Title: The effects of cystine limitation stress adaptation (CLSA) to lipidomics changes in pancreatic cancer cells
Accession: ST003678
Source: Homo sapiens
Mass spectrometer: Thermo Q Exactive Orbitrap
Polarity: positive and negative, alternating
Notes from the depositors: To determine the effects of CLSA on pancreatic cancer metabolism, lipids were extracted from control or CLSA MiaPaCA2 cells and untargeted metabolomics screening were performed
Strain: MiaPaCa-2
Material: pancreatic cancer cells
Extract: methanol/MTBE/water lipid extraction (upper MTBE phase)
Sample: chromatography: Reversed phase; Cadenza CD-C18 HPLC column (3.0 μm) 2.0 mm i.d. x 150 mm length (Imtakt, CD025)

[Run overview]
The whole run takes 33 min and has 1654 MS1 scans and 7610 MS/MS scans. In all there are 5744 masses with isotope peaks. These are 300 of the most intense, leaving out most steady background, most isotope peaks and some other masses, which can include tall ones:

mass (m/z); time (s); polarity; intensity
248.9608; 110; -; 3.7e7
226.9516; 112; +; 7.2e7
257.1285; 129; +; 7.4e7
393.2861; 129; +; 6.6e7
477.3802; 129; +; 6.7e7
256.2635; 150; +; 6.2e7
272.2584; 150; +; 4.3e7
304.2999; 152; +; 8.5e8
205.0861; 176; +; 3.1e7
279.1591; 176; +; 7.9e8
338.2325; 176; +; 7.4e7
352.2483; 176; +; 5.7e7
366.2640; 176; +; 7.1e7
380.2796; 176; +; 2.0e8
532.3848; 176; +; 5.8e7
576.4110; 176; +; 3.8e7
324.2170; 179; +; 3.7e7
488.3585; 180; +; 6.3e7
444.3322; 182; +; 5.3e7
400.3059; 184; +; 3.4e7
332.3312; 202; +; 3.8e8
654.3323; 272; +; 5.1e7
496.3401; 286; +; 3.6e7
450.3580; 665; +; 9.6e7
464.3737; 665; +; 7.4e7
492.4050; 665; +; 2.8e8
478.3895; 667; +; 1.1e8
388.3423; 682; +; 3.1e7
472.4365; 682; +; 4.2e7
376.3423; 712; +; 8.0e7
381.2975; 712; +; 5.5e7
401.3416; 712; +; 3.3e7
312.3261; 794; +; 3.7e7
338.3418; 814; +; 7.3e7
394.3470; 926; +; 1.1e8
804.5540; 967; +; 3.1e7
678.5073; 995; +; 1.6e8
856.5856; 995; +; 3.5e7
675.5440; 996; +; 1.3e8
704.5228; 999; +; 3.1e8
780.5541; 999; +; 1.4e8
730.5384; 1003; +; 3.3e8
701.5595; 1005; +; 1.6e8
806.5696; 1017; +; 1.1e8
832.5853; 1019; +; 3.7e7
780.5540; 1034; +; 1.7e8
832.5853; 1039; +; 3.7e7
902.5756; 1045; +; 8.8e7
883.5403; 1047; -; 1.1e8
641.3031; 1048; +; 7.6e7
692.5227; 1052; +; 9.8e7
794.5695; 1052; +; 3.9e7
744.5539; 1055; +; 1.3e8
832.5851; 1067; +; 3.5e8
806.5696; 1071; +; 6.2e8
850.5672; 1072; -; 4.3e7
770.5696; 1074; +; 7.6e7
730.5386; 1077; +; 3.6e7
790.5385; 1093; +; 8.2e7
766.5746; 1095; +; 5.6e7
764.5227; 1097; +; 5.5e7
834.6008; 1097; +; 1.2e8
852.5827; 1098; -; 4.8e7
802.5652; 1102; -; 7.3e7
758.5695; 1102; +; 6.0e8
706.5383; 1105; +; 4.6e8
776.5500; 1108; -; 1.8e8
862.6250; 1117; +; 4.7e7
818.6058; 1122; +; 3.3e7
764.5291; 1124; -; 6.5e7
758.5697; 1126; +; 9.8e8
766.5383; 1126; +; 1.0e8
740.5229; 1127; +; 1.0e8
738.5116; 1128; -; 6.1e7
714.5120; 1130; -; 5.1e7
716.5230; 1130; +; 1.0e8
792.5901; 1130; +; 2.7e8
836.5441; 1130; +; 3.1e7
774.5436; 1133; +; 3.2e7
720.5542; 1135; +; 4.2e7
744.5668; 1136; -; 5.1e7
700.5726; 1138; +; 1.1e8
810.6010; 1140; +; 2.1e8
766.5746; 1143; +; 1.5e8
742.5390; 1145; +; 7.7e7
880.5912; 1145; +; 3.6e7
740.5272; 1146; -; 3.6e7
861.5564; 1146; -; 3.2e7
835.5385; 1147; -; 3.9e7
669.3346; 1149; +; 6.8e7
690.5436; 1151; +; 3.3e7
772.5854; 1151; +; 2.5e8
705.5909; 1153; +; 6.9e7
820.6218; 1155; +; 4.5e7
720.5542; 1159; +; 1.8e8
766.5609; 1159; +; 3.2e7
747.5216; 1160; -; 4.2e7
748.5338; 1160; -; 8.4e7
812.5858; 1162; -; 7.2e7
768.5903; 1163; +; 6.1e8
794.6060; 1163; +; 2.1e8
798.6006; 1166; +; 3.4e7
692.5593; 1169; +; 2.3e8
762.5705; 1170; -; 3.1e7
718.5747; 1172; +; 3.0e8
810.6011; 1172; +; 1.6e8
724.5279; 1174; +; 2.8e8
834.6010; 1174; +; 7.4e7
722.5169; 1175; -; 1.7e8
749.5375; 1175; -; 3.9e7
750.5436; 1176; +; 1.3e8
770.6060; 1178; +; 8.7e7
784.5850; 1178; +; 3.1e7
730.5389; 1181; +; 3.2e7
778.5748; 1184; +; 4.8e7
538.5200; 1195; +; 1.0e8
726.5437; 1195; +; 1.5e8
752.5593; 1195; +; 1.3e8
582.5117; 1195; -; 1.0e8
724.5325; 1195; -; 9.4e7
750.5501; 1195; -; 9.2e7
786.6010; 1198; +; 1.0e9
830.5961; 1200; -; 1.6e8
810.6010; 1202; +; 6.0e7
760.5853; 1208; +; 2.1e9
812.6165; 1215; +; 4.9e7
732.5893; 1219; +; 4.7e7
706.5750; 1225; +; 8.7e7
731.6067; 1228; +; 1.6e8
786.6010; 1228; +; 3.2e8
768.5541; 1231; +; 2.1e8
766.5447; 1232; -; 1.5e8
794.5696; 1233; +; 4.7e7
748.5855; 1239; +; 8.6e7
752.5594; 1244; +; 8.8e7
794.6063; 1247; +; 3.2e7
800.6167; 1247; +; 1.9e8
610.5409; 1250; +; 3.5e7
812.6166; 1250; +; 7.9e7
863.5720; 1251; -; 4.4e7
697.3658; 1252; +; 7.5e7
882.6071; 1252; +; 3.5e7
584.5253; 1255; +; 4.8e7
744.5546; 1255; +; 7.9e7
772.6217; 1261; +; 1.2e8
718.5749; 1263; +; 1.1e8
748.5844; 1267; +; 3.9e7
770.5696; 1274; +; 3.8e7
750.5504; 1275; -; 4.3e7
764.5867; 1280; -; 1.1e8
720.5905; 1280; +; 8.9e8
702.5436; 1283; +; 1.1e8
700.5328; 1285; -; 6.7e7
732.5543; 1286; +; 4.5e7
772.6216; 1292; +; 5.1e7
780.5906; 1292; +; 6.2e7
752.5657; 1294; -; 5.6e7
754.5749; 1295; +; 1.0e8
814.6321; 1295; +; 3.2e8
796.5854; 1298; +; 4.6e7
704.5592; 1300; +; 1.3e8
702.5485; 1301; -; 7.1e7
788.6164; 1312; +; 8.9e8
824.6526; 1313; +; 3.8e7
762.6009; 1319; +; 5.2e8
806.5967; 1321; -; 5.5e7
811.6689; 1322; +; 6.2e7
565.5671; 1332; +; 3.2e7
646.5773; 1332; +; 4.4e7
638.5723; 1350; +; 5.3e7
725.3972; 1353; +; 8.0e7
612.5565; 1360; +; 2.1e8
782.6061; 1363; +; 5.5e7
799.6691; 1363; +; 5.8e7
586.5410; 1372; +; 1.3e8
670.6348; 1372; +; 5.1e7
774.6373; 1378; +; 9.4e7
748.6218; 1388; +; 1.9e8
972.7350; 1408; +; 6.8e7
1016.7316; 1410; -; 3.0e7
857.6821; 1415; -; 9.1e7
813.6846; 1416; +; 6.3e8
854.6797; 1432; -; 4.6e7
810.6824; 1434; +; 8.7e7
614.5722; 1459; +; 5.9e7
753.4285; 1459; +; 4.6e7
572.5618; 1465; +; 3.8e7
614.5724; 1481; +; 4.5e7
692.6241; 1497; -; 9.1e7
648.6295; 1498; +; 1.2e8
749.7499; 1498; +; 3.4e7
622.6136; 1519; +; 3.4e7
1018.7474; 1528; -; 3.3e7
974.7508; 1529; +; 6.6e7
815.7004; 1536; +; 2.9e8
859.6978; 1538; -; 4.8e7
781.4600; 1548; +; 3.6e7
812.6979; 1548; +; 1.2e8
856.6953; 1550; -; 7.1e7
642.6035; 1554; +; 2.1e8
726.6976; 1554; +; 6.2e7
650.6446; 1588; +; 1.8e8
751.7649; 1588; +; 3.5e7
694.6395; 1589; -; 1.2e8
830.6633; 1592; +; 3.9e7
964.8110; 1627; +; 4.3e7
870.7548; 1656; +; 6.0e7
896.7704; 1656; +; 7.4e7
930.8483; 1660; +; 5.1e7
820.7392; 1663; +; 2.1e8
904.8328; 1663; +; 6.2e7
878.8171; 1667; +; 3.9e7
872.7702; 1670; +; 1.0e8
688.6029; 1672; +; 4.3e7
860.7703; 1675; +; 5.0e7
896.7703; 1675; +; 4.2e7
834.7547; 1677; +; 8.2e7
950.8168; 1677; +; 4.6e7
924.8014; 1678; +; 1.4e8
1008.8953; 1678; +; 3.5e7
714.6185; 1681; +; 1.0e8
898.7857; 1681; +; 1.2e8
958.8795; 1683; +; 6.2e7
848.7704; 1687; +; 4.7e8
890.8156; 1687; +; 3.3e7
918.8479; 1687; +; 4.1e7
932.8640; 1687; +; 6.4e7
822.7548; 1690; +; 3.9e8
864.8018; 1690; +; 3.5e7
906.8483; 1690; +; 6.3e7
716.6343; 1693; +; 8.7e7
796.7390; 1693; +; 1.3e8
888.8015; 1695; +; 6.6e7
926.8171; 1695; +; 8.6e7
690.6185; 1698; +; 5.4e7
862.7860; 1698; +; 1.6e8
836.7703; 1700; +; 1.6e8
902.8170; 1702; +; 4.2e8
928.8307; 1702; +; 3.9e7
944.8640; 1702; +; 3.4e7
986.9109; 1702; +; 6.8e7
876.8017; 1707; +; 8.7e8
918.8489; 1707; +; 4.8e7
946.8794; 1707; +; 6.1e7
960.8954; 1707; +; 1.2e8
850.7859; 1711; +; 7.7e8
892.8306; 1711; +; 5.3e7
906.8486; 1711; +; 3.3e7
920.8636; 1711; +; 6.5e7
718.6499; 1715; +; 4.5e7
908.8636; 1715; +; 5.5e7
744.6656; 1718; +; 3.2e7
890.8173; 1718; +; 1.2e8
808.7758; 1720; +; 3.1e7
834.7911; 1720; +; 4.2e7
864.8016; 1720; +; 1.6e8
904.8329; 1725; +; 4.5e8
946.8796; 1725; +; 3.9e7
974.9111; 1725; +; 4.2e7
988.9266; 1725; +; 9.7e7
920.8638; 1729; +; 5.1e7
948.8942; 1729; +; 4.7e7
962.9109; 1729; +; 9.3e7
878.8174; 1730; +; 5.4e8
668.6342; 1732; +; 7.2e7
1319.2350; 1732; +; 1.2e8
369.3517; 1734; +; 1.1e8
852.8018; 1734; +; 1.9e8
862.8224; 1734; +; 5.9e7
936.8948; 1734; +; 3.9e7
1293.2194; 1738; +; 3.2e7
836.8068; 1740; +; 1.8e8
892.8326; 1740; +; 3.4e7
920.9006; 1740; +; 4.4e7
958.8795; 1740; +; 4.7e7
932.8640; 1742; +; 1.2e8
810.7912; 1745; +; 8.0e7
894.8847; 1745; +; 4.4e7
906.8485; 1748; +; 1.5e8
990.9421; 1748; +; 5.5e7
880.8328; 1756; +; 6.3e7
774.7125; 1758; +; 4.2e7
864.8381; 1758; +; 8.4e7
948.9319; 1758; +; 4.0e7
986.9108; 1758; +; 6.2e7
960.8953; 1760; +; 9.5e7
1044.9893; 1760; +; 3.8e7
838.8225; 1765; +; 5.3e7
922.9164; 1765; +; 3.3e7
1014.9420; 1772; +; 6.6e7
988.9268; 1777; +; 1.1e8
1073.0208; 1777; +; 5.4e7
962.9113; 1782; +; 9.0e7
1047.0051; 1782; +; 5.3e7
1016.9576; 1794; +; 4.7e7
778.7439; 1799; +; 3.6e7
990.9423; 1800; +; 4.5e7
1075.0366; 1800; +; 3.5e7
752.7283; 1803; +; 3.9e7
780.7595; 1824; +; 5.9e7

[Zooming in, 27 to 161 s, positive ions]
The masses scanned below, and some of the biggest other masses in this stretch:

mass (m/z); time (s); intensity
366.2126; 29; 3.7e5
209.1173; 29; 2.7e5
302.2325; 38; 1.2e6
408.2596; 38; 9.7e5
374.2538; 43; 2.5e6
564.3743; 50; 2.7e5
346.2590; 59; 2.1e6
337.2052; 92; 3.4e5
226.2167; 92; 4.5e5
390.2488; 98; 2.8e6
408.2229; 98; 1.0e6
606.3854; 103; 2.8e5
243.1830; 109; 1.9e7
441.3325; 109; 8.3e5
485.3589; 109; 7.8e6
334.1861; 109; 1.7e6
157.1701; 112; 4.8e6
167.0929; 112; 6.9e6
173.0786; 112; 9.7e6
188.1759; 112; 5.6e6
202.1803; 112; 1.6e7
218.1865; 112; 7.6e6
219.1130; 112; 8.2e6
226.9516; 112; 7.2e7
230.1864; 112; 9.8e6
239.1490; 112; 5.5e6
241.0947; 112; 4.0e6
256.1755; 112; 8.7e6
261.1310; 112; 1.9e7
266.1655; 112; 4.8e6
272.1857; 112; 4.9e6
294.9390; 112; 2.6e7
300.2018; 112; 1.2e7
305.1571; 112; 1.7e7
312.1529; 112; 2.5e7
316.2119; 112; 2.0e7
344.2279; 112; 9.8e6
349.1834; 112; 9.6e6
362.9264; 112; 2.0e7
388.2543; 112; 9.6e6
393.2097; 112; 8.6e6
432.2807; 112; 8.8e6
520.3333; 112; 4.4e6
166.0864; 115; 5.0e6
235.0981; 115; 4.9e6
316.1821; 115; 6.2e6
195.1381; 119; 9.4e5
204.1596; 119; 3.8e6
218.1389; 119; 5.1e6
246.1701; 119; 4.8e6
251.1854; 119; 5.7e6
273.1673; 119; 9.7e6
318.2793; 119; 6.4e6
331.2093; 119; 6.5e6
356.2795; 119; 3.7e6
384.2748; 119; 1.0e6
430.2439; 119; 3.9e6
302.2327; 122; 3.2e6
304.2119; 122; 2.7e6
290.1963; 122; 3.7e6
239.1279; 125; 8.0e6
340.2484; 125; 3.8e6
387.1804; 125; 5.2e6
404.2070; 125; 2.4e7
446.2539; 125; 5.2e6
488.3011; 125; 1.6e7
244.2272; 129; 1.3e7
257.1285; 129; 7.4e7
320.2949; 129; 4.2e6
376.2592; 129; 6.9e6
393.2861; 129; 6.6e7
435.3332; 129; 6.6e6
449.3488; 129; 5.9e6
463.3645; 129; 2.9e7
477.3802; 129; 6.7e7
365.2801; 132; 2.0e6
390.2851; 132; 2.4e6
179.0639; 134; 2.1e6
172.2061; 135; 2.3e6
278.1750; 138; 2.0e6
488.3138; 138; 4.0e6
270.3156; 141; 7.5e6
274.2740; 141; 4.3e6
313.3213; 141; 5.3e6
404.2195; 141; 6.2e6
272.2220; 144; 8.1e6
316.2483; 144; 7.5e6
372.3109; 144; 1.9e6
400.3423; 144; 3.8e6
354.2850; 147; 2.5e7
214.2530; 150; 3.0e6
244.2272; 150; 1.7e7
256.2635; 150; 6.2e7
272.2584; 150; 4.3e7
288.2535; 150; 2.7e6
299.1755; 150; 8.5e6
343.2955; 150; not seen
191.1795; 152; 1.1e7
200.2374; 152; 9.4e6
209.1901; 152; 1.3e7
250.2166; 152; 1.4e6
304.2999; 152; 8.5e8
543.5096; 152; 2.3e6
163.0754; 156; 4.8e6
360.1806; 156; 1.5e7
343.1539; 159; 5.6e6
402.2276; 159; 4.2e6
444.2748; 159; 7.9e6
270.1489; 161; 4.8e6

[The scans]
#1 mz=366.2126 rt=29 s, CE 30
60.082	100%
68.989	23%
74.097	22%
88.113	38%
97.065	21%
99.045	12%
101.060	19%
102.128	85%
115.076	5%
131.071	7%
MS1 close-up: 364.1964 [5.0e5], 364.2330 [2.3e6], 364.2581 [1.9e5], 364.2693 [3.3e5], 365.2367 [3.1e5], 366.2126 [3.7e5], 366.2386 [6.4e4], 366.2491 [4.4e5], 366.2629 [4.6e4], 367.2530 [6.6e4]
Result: Fragments with one fitting formula: 131.071 C6H11O3+, 115.076 C6H11O2+, 102.128 C6H16N+, 101.060 C5H9O2+, 99.045 C5H7O2+, 97.065 C6H9O+, 88.113 C5H14N+, 74.097 C4H12N+. The spectrum may be mixed.

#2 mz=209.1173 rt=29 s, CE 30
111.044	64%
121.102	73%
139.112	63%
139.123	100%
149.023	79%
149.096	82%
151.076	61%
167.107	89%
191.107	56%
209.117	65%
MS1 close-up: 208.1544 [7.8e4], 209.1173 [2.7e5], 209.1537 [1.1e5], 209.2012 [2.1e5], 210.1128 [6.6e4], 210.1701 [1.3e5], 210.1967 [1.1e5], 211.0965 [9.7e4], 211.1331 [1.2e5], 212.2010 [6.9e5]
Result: C12H17O3+; most likely C12H16O3 as [M+H]+. No structure assigned. Estimated probability 0.82. The spectrum may be mixed.
Fragment ions: m/z 209.117 C12H17O3+ (precursor) | m/z 191.107 C12H15O2+ (H2O lost) | m/z 167.107 C10H15O2+ (C2H2O lost) | m/z 151.076 C9H11O2+ (C3H6O lost) | m/z 149.096 C10H13O+ (C2H4O2 lost) | m/z 139.112 C9H15O+ (C3H2O2 lost) | m/z 121.102 C9H13+ (C3H4O3 lost) | m/z 111.044 C6H7O2+ (C6H10O lost)

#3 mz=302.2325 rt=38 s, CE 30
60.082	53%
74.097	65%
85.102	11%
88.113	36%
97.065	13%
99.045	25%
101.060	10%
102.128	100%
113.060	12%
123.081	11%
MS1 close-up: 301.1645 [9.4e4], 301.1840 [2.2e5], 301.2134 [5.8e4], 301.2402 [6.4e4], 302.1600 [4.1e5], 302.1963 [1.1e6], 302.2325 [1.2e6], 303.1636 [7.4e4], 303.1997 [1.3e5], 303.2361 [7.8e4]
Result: Ion formula probably C16H32NO4+. Estimated probability 0.78. The spectrum may be mixed.
Fragment ions: m/z 123.081 C8H11O+ | m/z 113.060 C6H9O2+ | m/z 101.060 C5H9O2+ | m/z 99.045 C5H7O2+ | m/z 97.065 C6H9O+ | m/z 85.102 C6H13+

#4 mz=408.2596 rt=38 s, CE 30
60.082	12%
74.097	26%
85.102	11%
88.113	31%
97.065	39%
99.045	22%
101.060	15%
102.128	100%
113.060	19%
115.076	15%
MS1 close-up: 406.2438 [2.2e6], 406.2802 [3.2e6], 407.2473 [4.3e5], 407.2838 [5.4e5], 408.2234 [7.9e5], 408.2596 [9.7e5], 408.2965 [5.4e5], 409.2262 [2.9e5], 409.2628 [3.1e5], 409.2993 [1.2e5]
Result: Ion formula probably C19H38NO8+. Estimated probability 0.81. The spectrum may be mixed.
Fragment ions: m/z 115.076 C6H11O2+ | m/z 113.060 C6H9O2+ | m/z 101.060 C5H9O2+ | m/z 99.045 C5H7O2+ | m/z 97.065 C6H9O+ | m/z 85.102 C6H13+

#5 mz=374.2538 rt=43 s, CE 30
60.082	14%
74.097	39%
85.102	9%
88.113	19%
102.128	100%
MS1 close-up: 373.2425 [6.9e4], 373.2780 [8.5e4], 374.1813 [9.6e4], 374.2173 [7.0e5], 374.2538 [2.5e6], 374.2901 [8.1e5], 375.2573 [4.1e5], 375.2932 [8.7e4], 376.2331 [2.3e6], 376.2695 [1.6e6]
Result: Ion formula probably C19H36NO6+. Estimated probability 0.62.
Fragment ions: m/z 102.128 C6H16N+ | m/z 88.113 C5H14N+ | m/z 85.102 C6H13+ | m/z 74.097 C4H12N+ | m/z 60.082 C3H10N+

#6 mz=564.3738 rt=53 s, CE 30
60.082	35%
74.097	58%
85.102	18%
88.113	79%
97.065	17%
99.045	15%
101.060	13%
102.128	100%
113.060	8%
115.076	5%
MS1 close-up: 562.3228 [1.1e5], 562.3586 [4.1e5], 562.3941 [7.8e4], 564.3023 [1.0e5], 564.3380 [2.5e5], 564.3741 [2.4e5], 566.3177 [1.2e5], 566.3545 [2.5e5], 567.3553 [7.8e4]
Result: Fragments with one fitting formula: 113.060 C6H9O2+, 102.128 C6H16N+, 101.060 C5H9O2+, 99.045 C5H7O2+, 97.065 C6H9O+, 88.113 C5H14N+, 85.102 C6H13+, 74.097 C4H12N+. The spectrum may be mixed.

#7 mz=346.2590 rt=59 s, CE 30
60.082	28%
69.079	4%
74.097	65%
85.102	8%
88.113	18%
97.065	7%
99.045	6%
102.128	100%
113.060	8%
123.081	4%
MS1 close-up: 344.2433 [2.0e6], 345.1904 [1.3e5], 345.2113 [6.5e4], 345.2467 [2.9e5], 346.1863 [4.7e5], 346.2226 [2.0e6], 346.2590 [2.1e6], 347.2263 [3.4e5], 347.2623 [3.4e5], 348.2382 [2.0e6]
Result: Ion formula probably C18H36NO5+. Estimated probability 0.80. The spectrum may be mixed.
Fragment ions: m/z 123.081 C8H11O+ | m/z 113.060 C6H9O2+ | m/z 102.128 C6H16N+ | m/z 99.045 C5H7O2+ | m/z 97.065 C6H9O+ | m/z 88.113 C5H14N+ | m/z 85.102 C6H13+ | m/z 74.097 C4H12N+ | m/z 60.082 C3H10N+

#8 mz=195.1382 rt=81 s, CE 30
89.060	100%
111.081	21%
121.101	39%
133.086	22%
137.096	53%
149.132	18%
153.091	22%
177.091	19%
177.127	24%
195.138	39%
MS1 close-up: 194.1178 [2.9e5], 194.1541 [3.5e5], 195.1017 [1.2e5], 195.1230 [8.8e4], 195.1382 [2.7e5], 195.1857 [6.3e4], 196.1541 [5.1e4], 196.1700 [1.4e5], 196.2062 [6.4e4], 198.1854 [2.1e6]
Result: C12H19O2+; most likely C12H18O2 as [M+H]+. No structure assigned. Estimated probability 0.85.
Fragment ions: m/z 195.138 C12H19O2+ (precursor) | m/z 177.127 C12H17O+ (H2O lost) | m/z 153.091 C9H13O2+ (C3H6 lost) | m/z 149.132 C11H17+ (CH2O2 lost) | m/z 137.096 C9H13O+ (C3H6O lost) | m/z 121.101 C9H13+ (C3H6O2 lost) | m/z 111.081 C7H11O+ (C5H8O lost)

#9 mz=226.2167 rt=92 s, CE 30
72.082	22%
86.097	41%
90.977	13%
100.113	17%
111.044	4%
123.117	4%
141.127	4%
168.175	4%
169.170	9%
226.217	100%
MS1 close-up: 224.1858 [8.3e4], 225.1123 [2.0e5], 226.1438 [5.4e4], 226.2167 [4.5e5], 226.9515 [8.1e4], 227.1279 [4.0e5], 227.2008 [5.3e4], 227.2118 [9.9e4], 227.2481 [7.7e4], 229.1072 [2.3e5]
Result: C14H28NO+; most likely C14H27NO as [M+H]+. No structure assigned. Estimated probability 0.72.
Fragment ions: m/z 226.217 C14H28NO+ (precursor) | m/z 168.175 C11H22N+ (C3H6O lost) | m/z 141.127 C9H17O+ (C5H11N lost) | m/z 123.117 C9H15+ | m/z 100.113 C6H14N+ | m/z 86.097 C5H12N+ | m/z 72.082 C4H10N+

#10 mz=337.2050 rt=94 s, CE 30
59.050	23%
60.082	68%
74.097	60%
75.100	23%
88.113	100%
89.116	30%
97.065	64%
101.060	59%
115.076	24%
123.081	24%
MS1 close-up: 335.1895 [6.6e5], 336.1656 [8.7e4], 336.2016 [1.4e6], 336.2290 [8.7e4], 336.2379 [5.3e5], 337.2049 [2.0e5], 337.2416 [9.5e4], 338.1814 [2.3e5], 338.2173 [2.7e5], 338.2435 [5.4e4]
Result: Fragments with one fitting formula: 123.081 C8H11O+, 115.076 C6H11O2+, 101.060 C5H9O2+, 97.065 C6H9O+, 88.113 C5H14N+, 74.097 C4H12N+.

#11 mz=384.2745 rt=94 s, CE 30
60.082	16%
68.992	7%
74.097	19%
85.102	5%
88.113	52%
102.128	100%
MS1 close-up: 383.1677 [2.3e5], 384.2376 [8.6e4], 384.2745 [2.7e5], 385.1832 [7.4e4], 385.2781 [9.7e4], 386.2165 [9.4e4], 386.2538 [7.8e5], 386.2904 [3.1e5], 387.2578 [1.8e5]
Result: Ion formula probably C21H38NO5+. Estimated probability 0.51.
Fragment ions: m/z 102.128 C6H16N+ | m/z 88.113 C5H14N+ | m/z 85.102 C6H13+ | m/z 74.097 C4H12N+ | m/z 60.082 C3H10N+

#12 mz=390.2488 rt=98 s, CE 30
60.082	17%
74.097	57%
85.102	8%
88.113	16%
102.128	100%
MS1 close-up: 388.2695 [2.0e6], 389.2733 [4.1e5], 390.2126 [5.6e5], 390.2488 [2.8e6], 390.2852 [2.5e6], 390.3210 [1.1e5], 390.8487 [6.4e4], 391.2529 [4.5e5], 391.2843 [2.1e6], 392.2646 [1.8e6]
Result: Ion formula probably C19H36NO7+. Estimated probability 0.70. The spectrum may be mixed.
Fragment ions: m/z 85.102 C6H13+

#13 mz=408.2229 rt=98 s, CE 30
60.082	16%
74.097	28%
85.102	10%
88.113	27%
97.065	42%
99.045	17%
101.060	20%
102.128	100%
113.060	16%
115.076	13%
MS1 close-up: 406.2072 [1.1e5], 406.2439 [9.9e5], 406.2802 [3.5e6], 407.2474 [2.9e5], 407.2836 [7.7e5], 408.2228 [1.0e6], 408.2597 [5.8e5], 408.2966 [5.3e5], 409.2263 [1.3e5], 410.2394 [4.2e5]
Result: Ion formula probably C18H34NO9+. Estimated probability 0.78. The spectrum may be mixed.
Fragment ions: m/z 115.076 C6H11O2+ | m/z 113.060 C6H9O2+ | m/z 101.060 C5H9O2+ | m/z 99.045 C5H7O2+ | m/z 97.065 C6H9O+ | m/z 85.102 C6H13+

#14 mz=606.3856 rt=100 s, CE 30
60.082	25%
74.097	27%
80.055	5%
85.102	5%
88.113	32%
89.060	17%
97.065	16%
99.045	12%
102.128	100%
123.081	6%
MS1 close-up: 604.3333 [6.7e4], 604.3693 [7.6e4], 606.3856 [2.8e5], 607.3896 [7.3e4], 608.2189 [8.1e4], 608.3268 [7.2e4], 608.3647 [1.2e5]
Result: Ion formula probably C30H56NO11+. This spectrum alone may not be enough to confirm it. Estimated probability 0.50.
Fragment ions: m/z 123.081 C8H11O+ | m/z 99.045 C5H7O2+ | m/z 97.065 C6H9O+ | m/z 89.060 C4H9O2+ | m/z 85.102 C6H13+

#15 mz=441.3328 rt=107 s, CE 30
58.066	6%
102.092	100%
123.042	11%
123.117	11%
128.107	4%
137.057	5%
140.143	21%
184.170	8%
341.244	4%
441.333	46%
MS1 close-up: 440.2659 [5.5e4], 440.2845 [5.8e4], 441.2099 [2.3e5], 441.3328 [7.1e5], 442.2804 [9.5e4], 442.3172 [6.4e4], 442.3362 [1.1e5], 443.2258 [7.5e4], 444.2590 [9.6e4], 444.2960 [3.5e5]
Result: Ion formula probably C24H45N2O5+. Estimated probability 0.52.
Fragment ions: m/z 441.333 C24H45N2O5+ (precursor) | m/z 341.244 C18H33N2O4+ | m/z 184.170 C11H22NO+ | m/z 140.143 C9H18N+ | m/z 128.107 C7H14NO+ | m/z 123.117 C9H15+ | m/z 102.092 C5H12NO+ | m/z 58.066 C3H8N+

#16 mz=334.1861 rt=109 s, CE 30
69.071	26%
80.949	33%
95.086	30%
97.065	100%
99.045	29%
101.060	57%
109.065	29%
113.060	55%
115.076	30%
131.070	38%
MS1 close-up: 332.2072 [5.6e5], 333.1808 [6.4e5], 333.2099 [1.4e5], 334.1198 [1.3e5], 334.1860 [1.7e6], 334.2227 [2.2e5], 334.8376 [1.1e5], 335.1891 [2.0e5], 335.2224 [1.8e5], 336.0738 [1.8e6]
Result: C15H28NO7+; most likely C15H24O7 as [M+NH4]+. No structure assigned. Estimated probability 0.89.
Fragment ions: m/z 131.070 C6H11O3+ | m/z 115.076 C6H11O2+ | m/z 113.060 C6H9O2+ | m/z 109.065 C7H9O+ | m/z 101.060 C5H9O2+ | m/z 99.045 C5H7O2+ | m/z 97.065 C6H9O+ | m/z 95.086 C7H11+ | m/z 69.071 C5H9+

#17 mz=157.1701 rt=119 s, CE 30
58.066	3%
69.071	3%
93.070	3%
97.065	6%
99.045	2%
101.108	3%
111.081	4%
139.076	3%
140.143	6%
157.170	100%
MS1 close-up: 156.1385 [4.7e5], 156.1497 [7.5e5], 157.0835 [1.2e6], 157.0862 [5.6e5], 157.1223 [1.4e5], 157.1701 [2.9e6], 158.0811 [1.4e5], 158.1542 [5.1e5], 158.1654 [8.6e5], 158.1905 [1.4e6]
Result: Ion formula probably C9H21N2+.

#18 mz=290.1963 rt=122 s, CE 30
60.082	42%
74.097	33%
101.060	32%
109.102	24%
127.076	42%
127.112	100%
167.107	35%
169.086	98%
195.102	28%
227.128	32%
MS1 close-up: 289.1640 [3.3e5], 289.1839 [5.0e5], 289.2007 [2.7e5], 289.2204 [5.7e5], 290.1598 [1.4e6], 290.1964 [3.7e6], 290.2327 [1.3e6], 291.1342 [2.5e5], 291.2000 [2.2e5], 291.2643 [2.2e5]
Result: Ion formula probably C14H28NO5+. This ion alone may not settle the call. Estimated probability 0.84.
Fragment ions: m/z 227.128 C12H19O4+ | m/z 195.102 C11H15O3+ | m/z 127.112 C8H15O+ | m/z 127.076 C7H11O2+ | m/z 109.102 C8H13+ | m/z 101.060 C5H9O2+ | m/z 74.097 C4H12N+ | m/z 60.082 C3H10N+

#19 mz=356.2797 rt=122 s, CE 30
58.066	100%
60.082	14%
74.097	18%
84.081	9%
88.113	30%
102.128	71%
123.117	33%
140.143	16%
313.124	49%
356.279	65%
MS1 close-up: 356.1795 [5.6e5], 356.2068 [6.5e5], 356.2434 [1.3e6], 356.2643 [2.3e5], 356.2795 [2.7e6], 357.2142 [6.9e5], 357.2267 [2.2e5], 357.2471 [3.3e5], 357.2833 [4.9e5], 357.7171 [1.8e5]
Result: Ion formula probably C20H38NO4+. Estimated probability 0.77.
Fragment ions: m/z 356.279 C20H38NO4+ (precursor) | m/z 140.143 C9H18N+ | m/z 123.117 C9H15+ | m/z 102.128 C6H16N+ | m/z 88.113 C5H14N+ | m/z 84.081 C5H10N+ | m/z 74.097 C4H12N+ | m/z 60.082 C3H10N+ | m/z 58.066 C3H8N+

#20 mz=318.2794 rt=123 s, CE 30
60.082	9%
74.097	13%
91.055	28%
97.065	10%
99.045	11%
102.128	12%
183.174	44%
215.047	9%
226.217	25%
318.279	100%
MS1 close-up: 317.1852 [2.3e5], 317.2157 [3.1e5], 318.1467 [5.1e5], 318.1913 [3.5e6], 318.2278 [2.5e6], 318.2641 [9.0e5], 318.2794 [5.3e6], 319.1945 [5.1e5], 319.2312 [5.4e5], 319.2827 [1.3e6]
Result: Ion formula probably C21H36NO+. Estimated probability 0.80. The spectrum may be mixed.
Fragment ions: m/z 318.279 C21H36NO+ (precursor) | m/z 226.217 C14H28NO+ (C7H8 lost) | m/z 183.174 C12H23O+ | m/z 102.128 C6H16N+ | m/z 97.065 C6H9O+ | m/z 91.055 C7H7+ | m/z 74.097 C4H12N+ | m/z 60.082 C3H10N+

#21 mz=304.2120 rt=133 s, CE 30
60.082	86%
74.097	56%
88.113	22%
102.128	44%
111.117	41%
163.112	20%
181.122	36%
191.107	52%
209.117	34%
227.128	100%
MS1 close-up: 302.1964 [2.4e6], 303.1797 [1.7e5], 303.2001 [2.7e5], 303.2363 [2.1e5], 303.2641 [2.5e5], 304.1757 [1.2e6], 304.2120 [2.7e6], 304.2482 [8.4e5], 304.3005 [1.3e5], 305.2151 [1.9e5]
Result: Ion formula probably C15H30NO5+. This spectrum alone may not be enough to confirm it. Estimated probability 0.80.
Fragment ions: m/z 227.128 C12H19O4+ | m/z 209.117 C12H17O3+ | m/z 191.107 C12H15O2+ | m/z 163.112 C11H15O+ | m/z 111.117 C8H15+

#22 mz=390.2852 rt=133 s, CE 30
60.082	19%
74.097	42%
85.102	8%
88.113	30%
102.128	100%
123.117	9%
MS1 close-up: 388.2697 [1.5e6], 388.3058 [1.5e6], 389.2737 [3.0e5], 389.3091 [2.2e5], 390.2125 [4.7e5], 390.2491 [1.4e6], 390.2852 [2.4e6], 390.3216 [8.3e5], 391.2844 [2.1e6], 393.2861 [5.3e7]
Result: Ion formula probably C20H40NO6+. This ion alone may not settle the call. Estimated probability 0.72. The spectrum may be mixed.
Fragment ions: m/z 123.117 C9H15+ | m/z 102.128 C6H16N+ | m/z 88.113 C5H14N+ | m/z 85.102 C6H13+ | m/z 74.097 C4H12N+ | m/z 60.082 C3H10N+

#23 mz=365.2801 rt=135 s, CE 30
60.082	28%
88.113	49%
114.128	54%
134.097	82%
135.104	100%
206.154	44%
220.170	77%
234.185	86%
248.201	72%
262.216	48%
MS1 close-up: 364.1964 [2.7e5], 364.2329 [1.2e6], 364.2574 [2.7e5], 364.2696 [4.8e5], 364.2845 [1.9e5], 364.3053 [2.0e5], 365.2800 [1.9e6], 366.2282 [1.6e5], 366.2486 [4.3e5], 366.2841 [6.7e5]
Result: Ion formula probably C21H37N2O3+. Estimated probability 0.65.
Fragment ions: m/z 262.216 C17H28NO+ | m/z 248.201 C16H26NO+ | m/z 234.185 C15H24NO+ | m/z 220.170 C14H22NO+ | m/z 206.154 C13H20NO+ | m/z 135.104 C9H13N+• | m/z 134.097 C9H12N+ | m/z 114.128 C7H16N+ | m/z 88.113 C5H14N+ | m/z 60.082 C3H10N+

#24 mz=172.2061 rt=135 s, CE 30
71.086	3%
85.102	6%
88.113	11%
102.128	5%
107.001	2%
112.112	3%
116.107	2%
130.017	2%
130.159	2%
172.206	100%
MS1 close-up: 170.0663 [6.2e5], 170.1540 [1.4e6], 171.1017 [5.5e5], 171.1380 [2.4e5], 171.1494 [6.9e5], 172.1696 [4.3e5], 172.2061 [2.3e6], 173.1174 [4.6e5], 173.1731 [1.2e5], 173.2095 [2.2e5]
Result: Ion formula probably C11H26N+. This spectrum alone may not be enough to confirm it. Estimated probability 0.84.
Fragment ions: m/z 172.206 C11H26N+ (precursor) | m/z 130.159 C8H20N+ (C3H6 lost) | m/z 102.128 C6H16N+ (C5H10 lost) | m/z 88.113 C5H14N+ (C6H12 lost) | m/z 85.102 C6H13+ (C5H13N lost) | m/z 71.086 C5H11+
Structure candidates for C11H25N [M+H]+, most likely first: 0.23 3-methyl-N-pentan-2-ylpentan-2-amine, CCCC(C)NC(C)C(C)CC | 0.77 other

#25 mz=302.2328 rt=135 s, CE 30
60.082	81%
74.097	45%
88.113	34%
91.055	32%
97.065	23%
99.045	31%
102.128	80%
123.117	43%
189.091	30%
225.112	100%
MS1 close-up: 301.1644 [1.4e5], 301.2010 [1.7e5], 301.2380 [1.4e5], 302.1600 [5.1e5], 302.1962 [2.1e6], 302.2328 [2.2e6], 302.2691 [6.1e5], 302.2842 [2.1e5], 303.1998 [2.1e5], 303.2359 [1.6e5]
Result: Ion formula probably C16H32NO4+. Estimated probability 0.90. The spectrum may be mixed.
Fragment ions: m/z 123.117 C9H15+ | m/z 99.045 C5H7O2+ | m/z 97.065 C6H9O+ | m/z 91.055 C7H7+

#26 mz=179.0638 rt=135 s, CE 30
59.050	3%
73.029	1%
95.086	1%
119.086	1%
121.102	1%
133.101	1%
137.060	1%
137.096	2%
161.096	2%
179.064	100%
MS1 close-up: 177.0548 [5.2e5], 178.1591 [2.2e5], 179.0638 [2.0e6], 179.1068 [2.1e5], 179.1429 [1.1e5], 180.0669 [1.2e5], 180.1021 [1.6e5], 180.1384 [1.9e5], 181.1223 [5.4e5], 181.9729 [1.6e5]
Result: Fragments with one fitting formula: 119.086 C9H11+.

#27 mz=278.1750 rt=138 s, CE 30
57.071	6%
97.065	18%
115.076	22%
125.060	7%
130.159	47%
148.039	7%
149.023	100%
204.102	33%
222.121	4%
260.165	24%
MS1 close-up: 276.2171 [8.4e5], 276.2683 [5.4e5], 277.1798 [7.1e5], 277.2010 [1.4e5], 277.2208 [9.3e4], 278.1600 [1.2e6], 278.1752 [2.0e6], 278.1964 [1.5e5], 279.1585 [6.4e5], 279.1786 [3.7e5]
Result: [M+H]+ of C16H23NO3; best candidate, uncertain: 2-(dibutylcarbamoyl)benzoic acid, CCCCN(CCCC)C(=O)c1ccccc1C(=O)O. Estimated probability 0.61.
Fragment ions: m/z 260.165 C16H22NO2+ (H2O lost) | m/z 204.102 C12H14NO2+ (C4H10O lost) | m/z 149.023 C8H5O3+ | m/z 148.039 C8H6NO2+ | m/z 130.159 C8H20N+ | m/z 125.060 C7H9O2+ | m/z 115.076 C6H11O2+ | m/z 97.065 C6H9O+ | m/z 57.071 C4H9+
Structure candidates for C16H23NO3 [M+H]+, most likely first: 0.61 2-(dibutylcarbamoyl)benzoic acid, CCCCN(CCCC)C(=O)c1ccccc1C(=O)O | 0.39 other

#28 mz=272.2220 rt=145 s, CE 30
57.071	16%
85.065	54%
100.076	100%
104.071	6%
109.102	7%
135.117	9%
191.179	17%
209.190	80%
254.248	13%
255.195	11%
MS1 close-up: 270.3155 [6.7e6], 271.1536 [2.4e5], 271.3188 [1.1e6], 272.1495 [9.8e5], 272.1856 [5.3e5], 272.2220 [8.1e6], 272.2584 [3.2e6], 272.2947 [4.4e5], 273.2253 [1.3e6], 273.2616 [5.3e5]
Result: The ion is C15H30NO3+. Estimated probability 0.99.
Fragment ions: m/z 255.195 C15H27O3+ (NH3 lost) | m/z 209.190 C14H25O+ (CH5NO2 lost) | m/z 191.179 C14H23+ | m/z 135.117 C10H15+ | m/z 109.102 C8H13+ | m/z 104.071 C4H10NO2+ | m/z 100.076 C5H10NO+ | m/z 85.065 C5H9O+ | m/z 57.071 C4H9+

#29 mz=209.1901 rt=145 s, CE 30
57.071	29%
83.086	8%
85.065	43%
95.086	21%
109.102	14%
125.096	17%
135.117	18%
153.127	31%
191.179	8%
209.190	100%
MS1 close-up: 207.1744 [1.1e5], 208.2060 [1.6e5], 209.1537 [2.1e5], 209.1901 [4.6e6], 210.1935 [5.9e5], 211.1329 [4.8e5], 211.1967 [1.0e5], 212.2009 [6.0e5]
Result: The ion is C14H25O+. Estimated probability 1.00.
Fragment ions: m/z 209.190 C14H25O+ (precursor) | m/z 191.179 C14H23+ (H2O lost) | m/z 153.127 C10H17O+ (C4H8 lost) | m/z 135.117 C10H15+ (C4H10O lost) | m/z 125.096 C8H13O+ (C6H12 lost) | m/z 109.102 C8H13+ | m/z 95.086 C7H11+ | m/z 85.065 C5H9O+ | m/z 83.086 C6H11+ | m/z 57.071 C4H9+

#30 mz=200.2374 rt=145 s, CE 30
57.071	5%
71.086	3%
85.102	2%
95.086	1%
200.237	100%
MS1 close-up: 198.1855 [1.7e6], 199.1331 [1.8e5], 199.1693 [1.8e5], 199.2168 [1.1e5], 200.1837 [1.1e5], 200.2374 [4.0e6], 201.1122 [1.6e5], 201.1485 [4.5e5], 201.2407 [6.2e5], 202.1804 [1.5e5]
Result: The ion is C13H30N+. Estimated probability 1.00. Likely class: Organonitrogen compounds.
Fragment ions: m/z 200.237 C13H30N+ (precursor) | m/z 85.102 C6H13+ | m/z 71.086 C5H11+ | m/z 57.071 C4H9+

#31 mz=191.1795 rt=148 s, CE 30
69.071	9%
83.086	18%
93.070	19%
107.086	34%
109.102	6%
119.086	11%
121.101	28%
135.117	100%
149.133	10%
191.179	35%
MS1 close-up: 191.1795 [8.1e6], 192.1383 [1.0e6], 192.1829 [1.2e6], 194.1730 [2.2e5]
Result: Elutes with scan 29, whose fragments include this mass, so it may be a piece formed before the scan. Without that clue: The ion is C14H23+. Estimated probability 1.00.
Fragment ions: m/z 191.179 C14H23+ (precursor) | m/z 149.133 C11H17+ (C3H6 lost) | m/z 135.117 C10H15+ (C4H8 lost) | m/z 121.101 C9H13+ (C5H10 lost) | m/z 119.086 C9H11+ (C5H12 lost) | m/z 109.102 C8H13+ (C6H10 lost) | m/z 107.086 C8H11+ (C6H12 lost) | m/z 93.070 C7H9+ (C7H14 lost) | m/z 83.086 C6H11+ | m/z 69.071 C5H9+

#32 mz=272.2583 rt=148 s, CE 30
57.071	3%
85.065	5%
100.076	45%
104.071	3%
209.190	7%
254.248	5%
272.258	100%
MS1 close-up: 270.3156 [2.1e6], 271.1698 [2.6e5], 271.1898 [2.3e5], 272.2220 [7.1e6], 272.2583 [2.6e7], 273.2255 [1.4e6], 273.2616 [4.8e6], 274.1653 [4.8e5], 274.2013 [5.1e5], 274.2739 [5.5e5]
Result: The ion is C16H34NO2+. Estimated probability 1.00.
Fragment ions: m/z 272.258 C16H34NO2+ (precursor) | m/z 254.248 C16H32NO+ (H2O lost) | m/z 209.190 C14H25O+ | m/z 104.071 C4H10NO2+ | m/z 100.076 C5H10NO+ | m/z 85.065 C5H9O+ | m/z 57.071 C4H9+

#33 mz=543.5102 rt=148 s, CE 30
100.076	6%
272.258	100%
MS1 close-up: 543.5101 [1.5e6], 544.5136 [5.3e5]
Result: Ion formula probably C32H67N2O4+. Estimated probability 0.67.
Fragment ions: m/z 272.258 C16H34NO2+ | m/z 100.076 C5H10NO+

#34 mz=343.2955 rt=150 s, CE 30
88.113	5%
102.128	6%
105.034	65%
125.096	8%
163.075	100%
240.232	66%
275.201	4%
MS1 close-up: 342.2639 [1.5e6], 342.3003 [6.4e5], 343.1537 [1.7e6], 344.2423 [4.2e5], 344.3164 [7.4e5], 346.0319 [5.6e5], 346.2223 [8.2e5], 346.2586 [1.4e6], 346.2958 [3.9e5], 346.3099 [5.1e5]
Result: The ion is C19H39N2O3+. Estimated probability 0.99.
Fragment ions: m/z 240.232 C15H30NO+ | m/z 163.075 C10H11O2+ | m/z 125.096 C8H13O+ | m/z 105.034 C7H5O+ | m/z 102.128 C6H16N+ | m/z 88.113 C5H14N+

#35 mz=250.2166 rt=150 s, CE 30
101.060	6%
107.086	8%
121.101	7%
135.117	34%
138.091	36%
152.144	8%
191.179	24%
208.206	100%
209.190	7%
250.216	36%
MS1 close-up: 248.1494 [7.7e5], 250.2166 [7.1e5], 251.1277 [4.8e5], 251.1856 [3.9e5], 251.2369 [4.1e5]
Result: The ion is C16H28NO+. Estimated probability 0.99.
Fragment ions: m/z 250.216 C16H28NO+ (precursor) | m/z 209.190 C14H25O+ (C2H3N lost) | m/z 208.206 C14H26N+ (C2H2O lost) | m/z 191.179 C14H23+ (C2H5NO lost) | m/z 152.144 C10H18N+ (C6H10O lost) | m/z 138.091 C8H12NO+ | m/z 135.117 C10H15+ | m/z 121.101 C9H13+ | m/z 107.086 C8H11+

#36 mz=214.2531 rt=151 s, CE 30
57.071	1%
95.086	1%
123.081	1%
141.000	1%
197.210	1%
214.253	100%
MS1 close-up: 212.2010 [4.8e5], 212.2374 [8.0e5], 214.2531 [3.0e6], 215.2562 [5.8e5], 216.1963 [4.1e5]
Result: Ion formula probably C14H32N+.

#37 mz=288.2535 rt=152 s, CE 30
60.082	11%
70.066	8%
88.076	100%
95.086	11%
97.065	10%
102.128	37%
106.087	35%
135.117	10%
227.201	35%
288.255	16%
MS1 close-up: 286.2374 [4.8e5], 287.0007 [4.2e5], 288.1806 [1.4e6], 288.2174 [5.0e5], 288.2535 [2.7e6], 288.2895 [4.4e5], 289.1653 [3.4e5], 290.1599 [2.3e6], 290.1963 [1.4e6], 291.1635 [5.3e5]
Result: The ion is C16H34NO3+. Estimated probability 1.00.
Fragment ions: m/z 288.255 C16H34NO3+ (precursor) | m/z 227.201 C14H27O2+ (C2H7NO lost) | m/z 135.117 C10H15+ | m/z 97.065 C6H9O+ | m/z 95.086 C7H11+

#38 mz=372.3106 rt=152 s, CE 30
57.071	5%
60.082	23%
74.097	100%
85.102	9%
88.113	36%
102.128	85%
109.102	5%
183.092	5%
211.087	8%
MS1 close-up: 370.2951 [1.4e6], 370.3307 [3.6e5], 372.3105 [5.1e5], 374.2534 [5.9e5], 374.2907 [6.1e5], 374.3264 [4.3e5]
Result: The ion is C21H42NO4+. Estimated probability 0.97.
Fragment ions: m/z 109.102 C8H13+ | m/z 85.102 C6H13+ | m/z 57.071 C4H9+

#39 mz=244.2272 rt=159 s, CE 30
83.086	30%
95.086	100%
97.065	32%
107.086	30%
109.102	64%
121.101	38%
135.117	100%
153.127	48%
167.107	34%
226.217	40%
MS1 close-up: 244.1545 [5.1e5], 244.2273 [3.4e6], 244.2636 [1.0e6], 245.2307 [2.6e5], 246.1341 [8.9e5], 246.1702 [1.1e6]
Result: The ion is C14H30NO2+. Estimated probability 0.94.
Fragment ions: m/z 226.217 C14H28NO+ (H2O lost) | m/z 121.101 C9H13+ | m/z 109.102 C8H13+ | m/z 107.086 C8H11+ | m/z 97.065 C6H9O+ | m/z 95.086 C7H11+ | m/z 83.086 C6H11+

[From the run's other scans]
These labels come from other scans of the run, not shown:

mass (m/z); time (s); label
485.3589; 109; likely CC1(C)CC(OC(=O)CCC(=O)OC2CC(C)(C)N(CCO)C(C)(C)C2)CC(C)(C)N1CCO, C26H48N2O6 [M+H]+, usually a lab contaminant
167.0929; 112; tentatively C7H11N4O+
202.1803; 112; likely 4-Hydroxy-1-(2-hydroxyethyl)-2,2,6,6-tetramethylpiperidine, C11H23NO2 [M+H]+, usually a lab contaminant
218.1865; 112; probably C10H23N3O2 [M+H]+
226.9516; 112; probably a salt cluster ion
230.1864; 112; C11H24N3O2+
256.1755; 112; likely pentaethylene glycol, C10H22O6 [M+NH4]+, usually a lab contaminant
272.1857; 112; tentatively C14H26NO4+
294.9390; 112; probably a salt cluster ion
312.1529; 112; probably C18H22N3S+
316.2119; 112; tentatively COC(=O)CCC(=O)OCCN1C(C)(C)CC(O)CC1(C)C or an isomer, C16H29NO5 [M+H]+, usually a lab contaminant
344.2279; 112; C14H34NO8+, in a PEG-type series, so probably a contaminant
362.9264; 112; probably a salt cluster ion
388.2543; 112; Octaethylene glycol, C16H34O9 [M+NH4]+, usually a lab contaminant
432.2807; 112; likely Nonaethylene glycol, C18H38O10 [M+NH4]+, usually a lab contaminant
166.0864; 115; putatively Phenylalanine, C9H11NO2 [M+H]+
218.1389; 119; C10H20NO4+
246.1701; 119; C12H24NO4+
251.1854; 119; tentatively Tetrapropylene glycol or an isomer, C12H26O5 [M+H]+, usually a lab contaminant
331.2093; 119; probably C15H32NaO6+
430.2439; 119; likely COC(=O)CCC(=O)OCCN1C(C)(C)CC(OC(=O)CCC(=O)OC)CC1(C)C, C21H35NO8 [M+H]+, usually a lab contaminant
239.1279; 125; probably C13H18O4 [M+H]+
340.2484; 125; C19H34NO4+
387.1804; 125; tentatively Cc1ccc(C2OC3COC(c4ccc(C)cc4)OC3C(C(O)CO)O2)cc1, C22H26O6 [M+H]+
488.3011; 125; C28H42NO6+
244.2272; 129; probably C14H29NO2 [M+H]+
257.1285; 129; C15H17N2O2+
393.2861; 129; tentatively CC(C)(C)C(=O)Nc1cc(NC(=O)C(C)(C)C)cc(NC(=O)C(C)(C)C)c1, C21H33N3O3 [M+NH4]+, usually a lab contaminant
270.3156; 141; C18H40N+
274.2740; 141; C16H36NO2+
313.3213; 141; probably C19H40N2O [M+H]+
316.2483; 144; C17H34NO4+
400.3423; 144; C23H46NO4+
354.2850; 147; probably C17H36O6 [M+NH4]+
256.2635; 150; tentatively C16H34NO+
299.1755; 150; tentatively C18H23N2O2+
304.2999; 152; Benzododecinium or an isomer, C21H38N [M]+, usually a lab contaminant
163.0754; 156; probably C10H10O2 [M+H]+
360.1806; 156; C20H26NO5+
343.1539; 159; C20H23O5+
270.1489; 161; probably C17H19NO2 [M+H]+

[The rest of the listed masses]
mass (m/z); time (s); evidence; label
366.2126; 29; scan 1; unassigned
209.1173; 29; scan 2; probably C12H16O3 [M+H]+ (the spectrum may be mixed)
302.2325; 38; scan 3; tentatively C16H32NO4+ (the spectrum may be mixed)
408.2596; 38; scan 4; tentatively C19H38NO8+ (the spectrum may be mixed)
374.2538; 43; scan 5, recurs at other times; tentatively C19H36NO6+ (perhaps background, or a peak's tail)
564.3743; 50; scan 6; unassigned
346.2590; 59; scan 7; tentatively C18H36NO5+ (the spectrum may be mixed)
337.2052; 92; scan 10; unassigned
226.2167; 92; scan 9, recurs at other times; probably C14H27NO [M+H]+ (perhaps background, or a peak's tail)
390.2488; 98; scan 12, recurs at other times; tentatively C19H36NO7+ (the spectrum may be mixed) (perhaps background, or a peak's tail)
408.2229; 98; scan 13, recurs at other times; tentatively C18H34NO9+ (the spectrum may be mixed) (perhaps background, or a peak's tail)
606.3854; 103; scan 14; tentatively C30H56NO11+
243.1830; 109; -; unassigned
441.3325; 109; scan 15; tentatively C24H45N2O5+
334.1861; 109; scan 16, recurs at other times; probably C15H24O7 [M+NH4]+ (perhaps background, or a peak's tail)
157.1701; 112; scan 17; tentatively C9H21N2+
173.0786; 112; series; probably an ethoxylated polymer, in a series 44.026 Da apart in neutral mass
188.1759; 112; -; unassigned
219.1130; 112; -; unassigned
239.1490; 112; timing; probably [M+H]+ of the molecule that gives 256.1755 (likely pentaethylene glycol), usually a lab contaminant
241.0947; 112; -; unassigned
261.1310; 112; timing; probably [M+Na]+ of the molecule that gives 256.1755 (likely pentaethylene glycol), usually a lab contaminant
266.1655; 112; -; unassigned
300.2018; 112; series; probably an ethoxylated polymer, in a series 44.026 Da apart in neutral mass
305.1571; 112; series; probably an ethoxylated polymer, in a series 44.026 Da apart in neutral mass
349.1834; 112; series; probably an ethoxylated polymer, in a series 44.026 Da apart in neutral mass
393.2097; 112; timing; probably [M+Na]+ of the molecule that gives 388.2543 (Octaethylene glycol), usually a lab contaminant
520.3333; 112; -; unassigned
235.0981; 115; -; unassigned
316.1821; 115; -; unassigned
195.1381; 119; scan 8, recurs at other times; probably C12H18O2 [M+H]+ (perhaps background, or a peak's tail)
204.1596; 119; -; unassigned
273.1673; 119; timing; probably [M+Na]+ of the molecule that gives 251.1854 (tentatively Tetrapropylene glycol or an isomer), usually a lab contaminant
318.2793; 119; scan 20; tentatively C21H36NO+ (the spectrum may be mixed)
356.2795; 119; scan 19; tentatively C20H38NO4+, in a PEG-type series, so probably a contaminant
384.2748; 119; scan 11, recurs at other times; tentatively C21H38NO5+ (perhaps background, or a peak's tail)
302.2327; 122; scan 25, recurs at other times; tentatively C16H32NO4+ (the spectrum may be mixed) (perhaps background, or a peak's tail)
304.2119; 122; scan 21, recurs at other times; tentatively C15H30NO5+ (perhaps background, or a peak's tail)
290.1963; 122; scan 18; tentatively C14H28NO5+
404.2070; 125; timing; probably [M+NH4]+ of the molecule that gives 387.1804 (C22H26O6)
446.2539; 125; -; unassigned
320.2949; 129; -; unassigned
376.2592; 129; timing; probably [M+H]+ of the molecule that gives 393.2861 (C21H33N3O3), usually a lab contaminant
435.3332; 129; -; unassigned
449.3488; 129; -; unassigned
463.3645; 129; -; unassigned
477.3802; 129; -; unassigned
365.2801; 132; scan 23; tentatively C21H37N2O3+
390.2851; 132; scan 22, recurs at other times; tentatively C20H40NO6+ (the spectrum may be mixed) (perhaps background, or a peak's tail)
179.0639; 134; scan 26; unassigned
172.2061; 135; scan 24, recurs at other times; tentatively C11H26N+ (perhaps background, or a peak's tail)
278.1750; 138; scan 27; tentatively 2-(dibutylcarbamoyl)benzoic acid, C16H23NO3 [M+H]+
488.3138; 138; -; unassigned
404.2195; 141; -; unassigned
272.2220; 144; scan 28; C15H30NO3+
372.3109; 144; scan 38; C21H42NO4+
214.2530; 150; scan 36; tentatively C14H32N+
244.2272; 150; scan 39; C14H30NO2+, which with 191.1795 fits [M+NH4]+ of C14H26O2
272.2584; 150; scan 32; C16H34NO2+
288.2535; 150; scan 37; C16H34NO3+
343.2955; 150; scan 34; C19H39N2O3+ (not in the survey scan, so doubtful)
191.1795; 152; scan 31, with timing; probably [M+H-2H2O]+ of the molecule that gives 244.2272 (C14H26O2)
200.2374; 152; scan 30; C13H30N+
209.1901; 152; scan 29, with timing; C14H25O+, probably an in-source fragment of the molecule that gives 272.2584 (C16H34NO2+)
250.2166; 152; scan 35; C16H28NO+
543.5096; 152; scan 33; tentatively C32H67N2O4+
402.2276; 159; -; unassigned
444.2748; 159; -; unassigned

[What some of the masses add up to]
- At 112 s, 2 masses probably come from one molecule, Octaethylene glycol (C16H34O9), usually a lab contaminant: 388.2543 [M+NH4]+ and 393.2097 [M+Na]+.
- At 112 s, 3 masses probably come from one molecule, likely pentaethylene glycol (C10H22O6), usually a lab contaminant: 256.1755 [M+NH4]+, 239.1490 [M+H]+ and 261.1310 [M+Na]+.
- At 119 s, 2 masses probably come from one molecule, tentatively Tetrapropylene glycol or an isomer (C12H26O5), usually a lab contaminant: 251.1854 [M+H]+ and 273.1673 [M+Na]+.
- At 125 s, 2 masses probably come from one molecule, tentatively Cc1ccc(C2OC3COC(c4ccc(C)cc4)OC3C(C(O)CO)O2)cc1 (C22H26O6): 387.1804 [M+H]+ and 404.2070 [M+NH4]+.
- At 129 s, 2 masses probably come from one molecule, tentatively CC(C)(C)C(=O)Nc1cc(NC(=O)C(C)(C)C)cc(NC(=O)C(C)(C)C)c1 (C21H33N3O3), usually a lab contaminant: 393.2861 [M+NH4]+ and 376.2592 [M+H]+.
- At 150 s, 2 masses probably come from one molecule, C14H26O2: 244.2272 [M+NH4]+ and 191.1795 [M+H-2H2O]+.